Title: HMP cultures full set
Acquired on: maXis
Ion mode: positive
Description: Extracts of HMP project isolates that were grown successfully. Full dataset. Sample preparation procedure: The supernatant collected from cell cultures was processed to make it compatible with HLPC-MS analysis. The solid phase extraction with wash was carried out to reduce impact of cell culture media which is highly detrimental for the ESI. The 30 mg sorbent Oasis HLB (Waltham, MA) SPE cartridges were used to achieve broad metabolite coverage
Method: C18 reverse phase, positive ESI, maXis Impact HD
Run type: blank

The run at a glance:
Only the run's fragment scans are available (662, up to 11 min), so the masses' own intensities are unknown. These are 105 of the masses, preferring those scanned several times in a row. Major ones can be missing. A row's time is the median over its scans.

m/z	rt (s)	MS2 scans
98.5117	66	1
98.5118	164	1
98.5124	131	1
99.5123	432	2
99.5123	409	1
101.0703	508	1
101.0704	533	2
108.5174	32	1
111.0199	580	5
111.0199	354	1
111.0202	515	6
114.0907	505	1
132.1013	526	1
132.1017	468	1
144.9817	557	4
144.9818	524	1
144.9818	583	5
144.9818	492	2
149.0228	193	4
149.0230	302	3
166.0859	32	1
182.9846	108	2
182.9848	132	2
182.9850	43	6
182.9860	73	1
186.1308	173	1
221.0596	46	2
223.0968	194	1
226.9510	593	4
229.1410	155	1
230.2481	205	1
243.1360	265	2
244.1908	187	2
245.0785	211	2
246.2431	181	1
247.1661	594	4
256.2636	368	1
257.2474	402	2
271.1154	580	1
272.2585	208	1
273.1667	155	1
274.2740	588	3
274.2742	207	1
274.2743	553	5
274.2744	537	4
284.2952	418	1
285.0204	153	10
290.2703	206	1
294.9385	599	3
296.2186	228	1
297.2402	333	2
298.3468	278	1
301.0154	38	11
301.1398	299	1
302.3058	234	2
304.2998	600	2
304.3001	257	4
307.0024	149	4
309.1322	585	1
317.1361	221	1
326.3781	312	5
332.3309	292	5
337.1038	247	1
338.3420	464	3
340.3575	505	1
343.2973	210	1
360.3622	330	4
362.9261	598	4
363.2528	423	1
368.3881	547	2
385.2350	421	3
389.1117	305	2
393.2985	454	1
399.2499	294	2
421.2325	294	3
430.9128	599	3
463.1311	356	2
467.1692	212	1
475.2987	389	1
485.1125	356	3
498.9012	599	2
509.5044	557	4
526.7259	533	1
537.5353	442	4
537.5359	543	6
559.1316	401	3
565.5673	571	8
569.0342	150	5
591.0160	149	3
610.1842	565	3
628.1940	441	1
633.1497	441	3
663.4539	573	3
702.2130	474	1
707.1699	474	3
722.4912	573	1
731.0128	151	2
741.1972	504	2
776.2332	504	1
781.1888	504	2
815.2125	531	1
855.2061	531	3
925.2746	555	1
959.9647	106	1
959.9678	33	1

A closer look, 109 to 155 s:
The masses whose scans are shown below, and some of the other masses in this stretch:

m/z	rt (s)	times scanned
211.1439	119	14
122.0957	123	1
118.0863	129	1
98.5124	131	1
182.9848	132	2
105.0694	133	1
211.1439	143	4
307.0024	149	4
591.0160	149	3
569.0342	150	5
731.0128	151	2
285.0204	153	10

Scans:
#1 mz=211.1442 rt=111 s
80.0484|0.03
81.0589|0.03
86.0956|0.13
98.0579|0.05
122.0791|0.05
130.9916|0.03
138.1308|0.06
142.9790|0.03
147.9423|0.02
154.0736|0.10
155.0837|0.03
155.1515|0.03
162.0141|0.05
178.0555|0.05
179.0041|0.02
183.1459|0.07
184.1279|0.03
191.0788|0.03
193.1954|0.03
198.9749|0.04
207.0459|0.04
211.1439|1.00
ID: C11H19N2O2+; most likely C11H18N2O2 as [M+H]+. No structure assigned.

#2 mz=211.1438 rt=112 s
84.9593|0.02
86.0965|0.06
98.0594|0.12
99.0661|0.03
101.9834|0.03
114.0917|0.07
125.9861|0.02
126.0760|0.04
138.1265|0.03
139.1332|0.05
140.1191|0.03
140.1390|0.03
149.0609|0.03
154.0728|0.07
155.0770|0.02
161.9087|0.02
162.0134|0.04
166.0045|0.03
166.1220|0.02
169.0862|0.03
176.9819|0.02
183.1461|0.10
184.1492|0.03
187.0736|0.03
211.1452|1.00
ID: [M+H]+ of C11H18N2O2; a weak lead is Cyclo(proline-leucine), CC(C)CC1NC(=O)C2CCCN2C1=O or something close to it.

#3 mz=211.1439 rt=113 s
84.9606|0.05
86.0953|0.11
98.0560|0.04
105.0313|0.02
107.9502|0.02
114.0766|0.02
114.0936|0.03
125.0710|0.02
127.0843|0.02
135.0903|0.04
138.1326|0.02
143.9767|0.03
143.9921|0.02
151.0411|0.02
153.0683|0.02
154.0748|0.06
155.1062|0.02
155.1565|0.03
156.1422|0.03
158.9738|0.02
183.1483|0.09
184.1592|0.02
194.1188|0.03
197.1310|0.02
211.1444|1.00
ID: [M+H]+ of C11H18N2O2: Cyclo(proline-leucine), CC(C)CC1NC(=O)C2CCCN2C1=O, or an isomer much like it.

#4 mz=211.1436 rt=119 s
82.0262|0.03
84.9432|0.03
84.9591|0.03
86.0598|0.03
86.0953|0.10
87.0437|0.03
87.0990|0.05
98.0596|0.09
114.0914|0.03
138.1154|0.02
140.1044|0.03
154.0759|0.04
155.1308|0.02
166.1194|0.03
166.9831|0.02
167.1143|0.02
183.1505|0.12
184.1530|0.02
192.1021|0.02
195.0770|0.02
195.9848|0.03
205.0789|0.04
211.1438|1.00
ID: The ion is C11H19N2O2+.

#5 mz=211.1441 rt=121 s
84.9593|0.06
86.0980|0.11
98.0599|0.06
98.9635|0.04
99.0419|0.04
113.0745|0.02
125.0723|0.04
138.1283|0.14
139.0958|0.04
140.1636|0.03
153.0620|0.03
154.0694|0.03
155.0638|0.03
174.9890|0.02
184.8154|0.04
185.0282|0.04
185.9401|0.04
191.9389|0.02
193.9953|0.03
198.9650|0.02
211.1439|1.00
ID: Best ion formula, uncertain: C11H19N2O2+.

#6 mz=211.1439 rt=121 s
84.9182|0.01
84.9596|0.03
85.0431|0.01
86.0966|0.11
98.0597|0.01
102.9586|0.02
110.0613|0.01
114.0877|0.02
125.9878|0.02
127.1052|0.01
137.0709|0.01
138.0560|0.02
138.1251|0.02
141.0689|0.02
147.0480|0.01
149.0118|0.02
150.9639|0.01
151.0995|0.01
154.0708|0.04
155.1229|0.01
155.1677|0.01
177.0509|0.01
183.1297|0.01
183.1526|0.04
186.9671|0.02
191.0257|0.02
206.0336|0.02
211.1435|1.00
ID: [M+H]+ of C11H18N2O2; a weak lead is Cyclo(proline-leucine), CC(C)CC1NC(=O)C2CCCN2C1=O or something close to it.

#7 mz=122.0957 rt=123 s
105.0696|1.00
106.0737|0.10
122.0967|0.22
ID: The ion is C8H12N+. Estimated probability 1.00.
Fragment ions:
105.0696: C8H9+ loss of NH3
122.0967: C8H12N+ (precursor)

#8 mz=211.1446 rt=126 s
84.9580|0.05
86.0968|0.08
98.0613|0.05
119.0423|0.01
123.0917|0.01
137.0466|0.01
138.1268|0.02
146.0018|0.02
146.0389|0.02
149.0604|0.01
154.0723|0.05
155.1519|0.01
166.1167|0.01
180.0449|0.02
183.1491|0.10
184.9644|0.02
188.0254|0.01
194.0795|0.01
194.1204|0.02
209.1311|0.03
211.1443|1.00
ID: [M+H]+ of C11H18N2O2; a weak lead is Cyclo(proline-leucine), CC(C)CC1NC(=O)C2CCCN2C1=O or something close to it. Estimated probability 0.61. Class: Carboxylic acids and derivatives.
Chance of each structure for C11H18N2O2 [M+H]+:
Cyclo(proline-leucine), CC(C)CC1NC(=O)C2CCCN2C1=O: 0.44
CCCCC1NC(=O)C2CCCN2C1=O: 0.12
something else: 0.44
Fragment ions:
86.0968: C5H12N+ loss of C6H7NO2
123.0917: C7H11N2+ loss of C4H8O2
137.0466: C7H7NO2+•
138.1268: C9H16N+ loss of C2H3NO2
154.0723: C7H10N2O2+•
183.1491: C10H19N2O+ loss of CO
211.1443: C11H19N2O2+ (precursor)

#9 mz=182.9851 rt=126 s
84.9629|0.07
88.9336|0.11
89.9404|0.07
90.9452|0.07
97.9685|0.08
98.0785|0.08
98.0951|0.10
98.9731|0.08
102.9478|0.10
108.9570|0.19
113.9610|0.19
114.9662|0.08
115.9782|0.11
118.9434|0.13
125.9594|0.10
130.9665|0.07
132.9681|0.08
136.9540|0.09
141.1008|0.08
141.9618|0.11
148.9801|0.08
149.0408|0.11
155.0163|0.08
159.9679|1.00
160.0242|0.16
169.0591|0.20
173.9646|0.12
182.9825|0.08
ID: Likely inorganic or metal-containing ion. This scan alone may not settle the call. Estimated probability 0.78.

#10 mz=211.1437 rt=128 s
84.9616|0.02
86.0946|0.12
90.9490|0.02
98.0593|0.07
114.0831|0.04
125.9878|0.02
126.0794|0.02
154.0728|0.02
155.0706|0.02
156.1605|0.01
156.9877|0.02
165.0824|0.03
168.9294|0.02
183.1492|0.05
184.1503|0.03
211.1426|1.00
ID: C11H19N2O2+; most likely C11H18N2O2 as [M+H]+. No structure assigned.

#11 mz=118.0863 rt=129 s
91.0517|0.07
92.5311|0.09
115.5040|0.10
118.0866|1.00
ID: Best ion formula, uncertain: C5H12NO2+. This scan alone may not settle the call.

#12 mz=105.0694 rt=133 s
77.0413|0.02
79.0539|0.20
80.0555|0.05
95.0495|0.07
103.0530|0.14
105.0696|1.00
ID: The ion is C8H9+.

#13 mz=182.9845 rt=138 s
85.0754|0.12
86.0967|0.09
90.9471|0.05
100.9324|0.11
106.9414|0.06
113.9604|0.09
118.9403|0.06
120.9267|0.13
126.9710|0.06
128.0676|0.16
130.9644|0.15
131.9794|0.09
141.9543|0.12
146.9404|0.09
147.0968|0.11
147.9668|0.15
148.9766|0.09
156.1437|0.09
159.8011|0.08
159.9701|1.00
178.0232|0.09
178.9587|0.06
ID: Likely inorganic or metal-containing ion. This scan alone may not settle the call. Estimated probability 0.77.

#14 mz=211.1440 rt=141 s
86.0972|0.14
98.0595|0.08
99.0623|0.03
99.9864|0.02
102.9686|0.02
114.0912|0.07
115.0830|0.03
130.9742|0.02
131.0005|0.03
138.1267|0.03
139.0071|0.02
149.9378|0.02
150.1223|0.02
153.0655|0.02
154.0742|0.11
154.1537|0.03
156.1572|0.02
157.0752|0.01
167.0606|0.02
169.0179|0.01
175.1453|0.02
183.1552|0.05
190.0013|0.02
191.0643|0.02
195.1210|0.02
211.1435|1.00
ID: [M+H]+ of C11H18N2O2; a weak lead is Cyclo(proline-leucine), CC(C)CC1NC(=O)C2CCCN2C1=O or something close to it. Estimated probability 0.56.
Fragment ions:
86.0972: C5H12N+ loss of C6H7NO2
98.0595: C5H8NO+ loss of C6H11NO
114.0912: C6H12NO+ loss of C5H7NO
138.1267: C9H16N+ loss of C2H3NO2
153.0655: C7H9N2O2+ loss of C4H10
154.0742: C7H10N2O2+•
211.1435: C11H19N2O2+ (precursor)

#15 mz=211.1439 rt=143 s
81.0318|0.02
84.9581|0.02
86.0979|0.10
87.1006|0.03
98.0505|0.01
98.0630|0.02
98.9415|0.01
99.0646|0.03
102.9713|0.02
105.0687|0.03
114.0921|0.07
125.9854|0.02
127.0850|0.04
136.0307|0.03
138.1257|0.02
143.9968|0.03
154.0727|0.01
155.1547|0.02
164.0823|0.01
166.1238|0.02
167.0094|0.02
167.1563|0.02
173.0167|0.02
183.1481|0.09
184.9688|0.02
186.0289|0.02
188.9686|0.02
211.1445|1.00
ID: The ion is C11H19N2O2+.

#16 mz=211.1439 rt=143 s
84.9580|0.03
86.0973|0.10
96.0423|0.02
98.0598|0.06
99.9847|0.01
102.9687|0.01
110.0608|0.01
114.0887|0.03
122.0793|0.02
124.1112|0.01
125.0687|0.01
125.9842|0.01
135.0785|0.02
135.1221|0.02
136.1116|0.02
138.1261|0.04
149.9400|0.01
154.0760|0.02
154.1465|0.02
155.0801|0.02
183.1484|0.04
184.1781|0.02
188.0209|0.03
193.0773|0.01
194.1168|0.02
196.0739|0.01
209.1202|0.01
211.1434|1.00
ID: [M+H]+ of C11H18N2O2; a weak lead is Cyclo(proline-leucine), CC(C)CC1NC(=O)C2CCCN2C1=O or something close to it. Estimated probability 0.56.
Fragment ions:
86.0973: C5H12N+ loss of C6H7NO2
98.0598: C5H8NO+ loss of C6H11NO
110.0608: C6H8NO+ loss of C5H11NO
124.1112: C8H14N+ loss of C3H5NO2
136.1116: C9H14N+ loss of C2H5NO2
138.1261: C9H16N+ loss of C2H3NO2
155.0801: C7H11N2O2+ loss of C4H8
183.1484: C10H19N2O+ loss of CO
194.1168: C11H16NO2+ loss of NH3
211.1434: C11H19N2O2+ (precursor)

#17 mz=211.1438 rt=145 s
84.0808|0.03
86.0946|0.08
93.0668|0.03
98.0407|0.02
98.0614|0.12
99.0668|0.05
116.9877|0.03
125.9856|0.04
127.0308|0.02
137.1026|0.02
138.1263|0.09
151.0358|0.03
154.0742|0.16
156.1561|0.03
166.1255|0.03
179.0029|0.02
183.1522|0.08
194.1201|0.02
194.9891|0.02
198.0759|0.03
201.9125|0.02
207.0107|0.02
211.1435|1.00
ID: [M+H]+ of C11H18N2O2; a weak lead is Cyclo(proline-leucine), CC(C)CC1NC(=O)C2CCCN2C1=O or something close to it.

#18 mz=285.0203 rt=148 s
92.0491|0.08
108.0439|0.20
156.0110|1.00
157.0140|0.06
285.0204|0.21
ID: Neutral formula C10H9ClN4O2S ([M+H]+); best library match Sulfachloropyridazine, SMILES O=S(=O)(Nc1ccc(Cl)nn1)c1ccc(N)cc1. The isomer Sulfaclozine (Nc1ccc(S(=O)(=O)Nc2cncc(Cl)n2)cc1) fits about as well.
Fragment ions:
92.0491: C6H6N+ loss of C4H4ClN3O2S
108.0439: C6H6NO+ loss of C4H4ClN3OS
156.0110: C6H6NO2S+ loss of C4H4ClN3
285.0204: C10H10ClN4O2S+ (precursor)

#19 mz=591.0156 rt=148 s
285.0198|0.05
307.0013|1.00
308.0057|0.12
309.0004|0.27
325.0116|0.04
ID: Elutes with scan 18, and the two masses fit one molecule, C10H9ClN4O2S, as [M+H]+ there and [2M+Na]+ here. So this ion is probably C20H18Cl2N8NaO4S2+.

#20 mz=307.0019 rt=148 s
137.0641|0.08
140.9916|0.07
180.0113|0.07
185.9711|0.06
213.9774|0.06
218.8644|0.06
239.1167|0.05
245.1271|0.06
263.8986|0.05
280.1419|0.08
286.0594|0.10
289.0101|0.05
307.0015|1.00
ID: Appears at about the same time as scan 18, and together they fit one molecule, C10H9ClN4O2S, as [M+H]+ there and [M+Na]+ here. So this ion is probably C10H9ClN4NaO2S+.

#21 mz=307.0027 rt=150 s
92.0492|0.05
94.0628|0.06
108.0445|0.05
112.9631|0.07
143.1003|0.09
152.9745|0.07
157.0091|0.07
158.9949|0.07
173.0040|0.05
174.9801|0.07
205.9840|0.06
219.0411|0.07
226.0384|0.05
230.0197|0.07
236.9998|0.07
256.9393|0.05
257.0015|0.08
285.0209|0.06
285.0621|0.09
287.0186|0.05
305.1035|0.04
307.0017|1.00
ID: Comes out with scan 18, and the two masses fit one molecule, C10H9ClN4O2S, as [M+H]+ there and [M+Na]+ here. So this ion is probably C10H9ClN4NaO2S+.
Fragment ions:
92.0492: C6H6N+
108.0445: C6H6NO+ loss of C4H3ClN3NaOS
205.9840: C7H4ClN2NaO2+•
226.0384: C9H9ClN3O2+ loss of CNNaS
230.0197: C10H8ClN2NaO+•
236.9998: C9H6ClN4S+ loss of CH3NaO2
257.0015: C9H8ClN3O2S+•
307.0017: C10H9ClN4NaO2S+ (precursor)

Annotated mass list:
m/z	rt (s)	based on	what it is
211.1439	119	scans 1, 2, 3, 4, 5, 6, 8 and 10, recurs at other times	likely Cyclo(proline-leucine) or an isomer, C11H18N2O2 [M+H]+ (perhaps background, or a peak's tail)
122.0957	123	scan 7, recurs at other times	C8H12N+ (perhaps background, or a peak's tail)
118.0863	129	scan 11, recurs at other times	tentatively C5H12NO2+ (perhaps background, or a peak's tail)
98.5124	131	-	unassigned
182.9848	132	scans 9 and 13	probably an inorganic or metal-containing ion
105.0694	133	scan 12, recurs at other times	probably C8H9+ (perhaps background, or a peak's tail)
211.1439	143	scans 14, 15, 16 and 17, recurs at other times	tentatively Cyclo(proline-leucine) or an isomer, C11H18N2O2 [M+H]+ (perhaps background, or a peak's tail)
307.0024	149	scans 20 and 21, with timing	probably [M+Na]+ of the molecule that gives 285.0204 (putatively Sulfachloropyridazine or an isomer), often an added standard
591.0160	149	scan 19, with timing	probably [2M+Na]+ of the molecule that gives 285.0204 (putatively Sulfachloropyridazine or an isomer), often an added standard
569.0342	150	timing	probably [2M+H]+ of the molecule that gives 285.0204 (putatively Sulfachloropyridazine or an isomer), often an added standard
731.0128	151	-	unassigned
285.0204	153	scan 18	putatively Sulfachloropyridazine or an isomer, C10H9ClN4O2S [M+H]+, often an added standard

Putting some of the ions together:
- At 153 s, 4 masses probably come from one molecule, putatively Sulfachloropyridazine or an isomer (C10H9ClN4O2S), often an added standard: 285.0204 [M+H]+, 307.0024 [M+Na]+, 569.0342 [2M+H]+ and 591.0160 [2M+Na]+.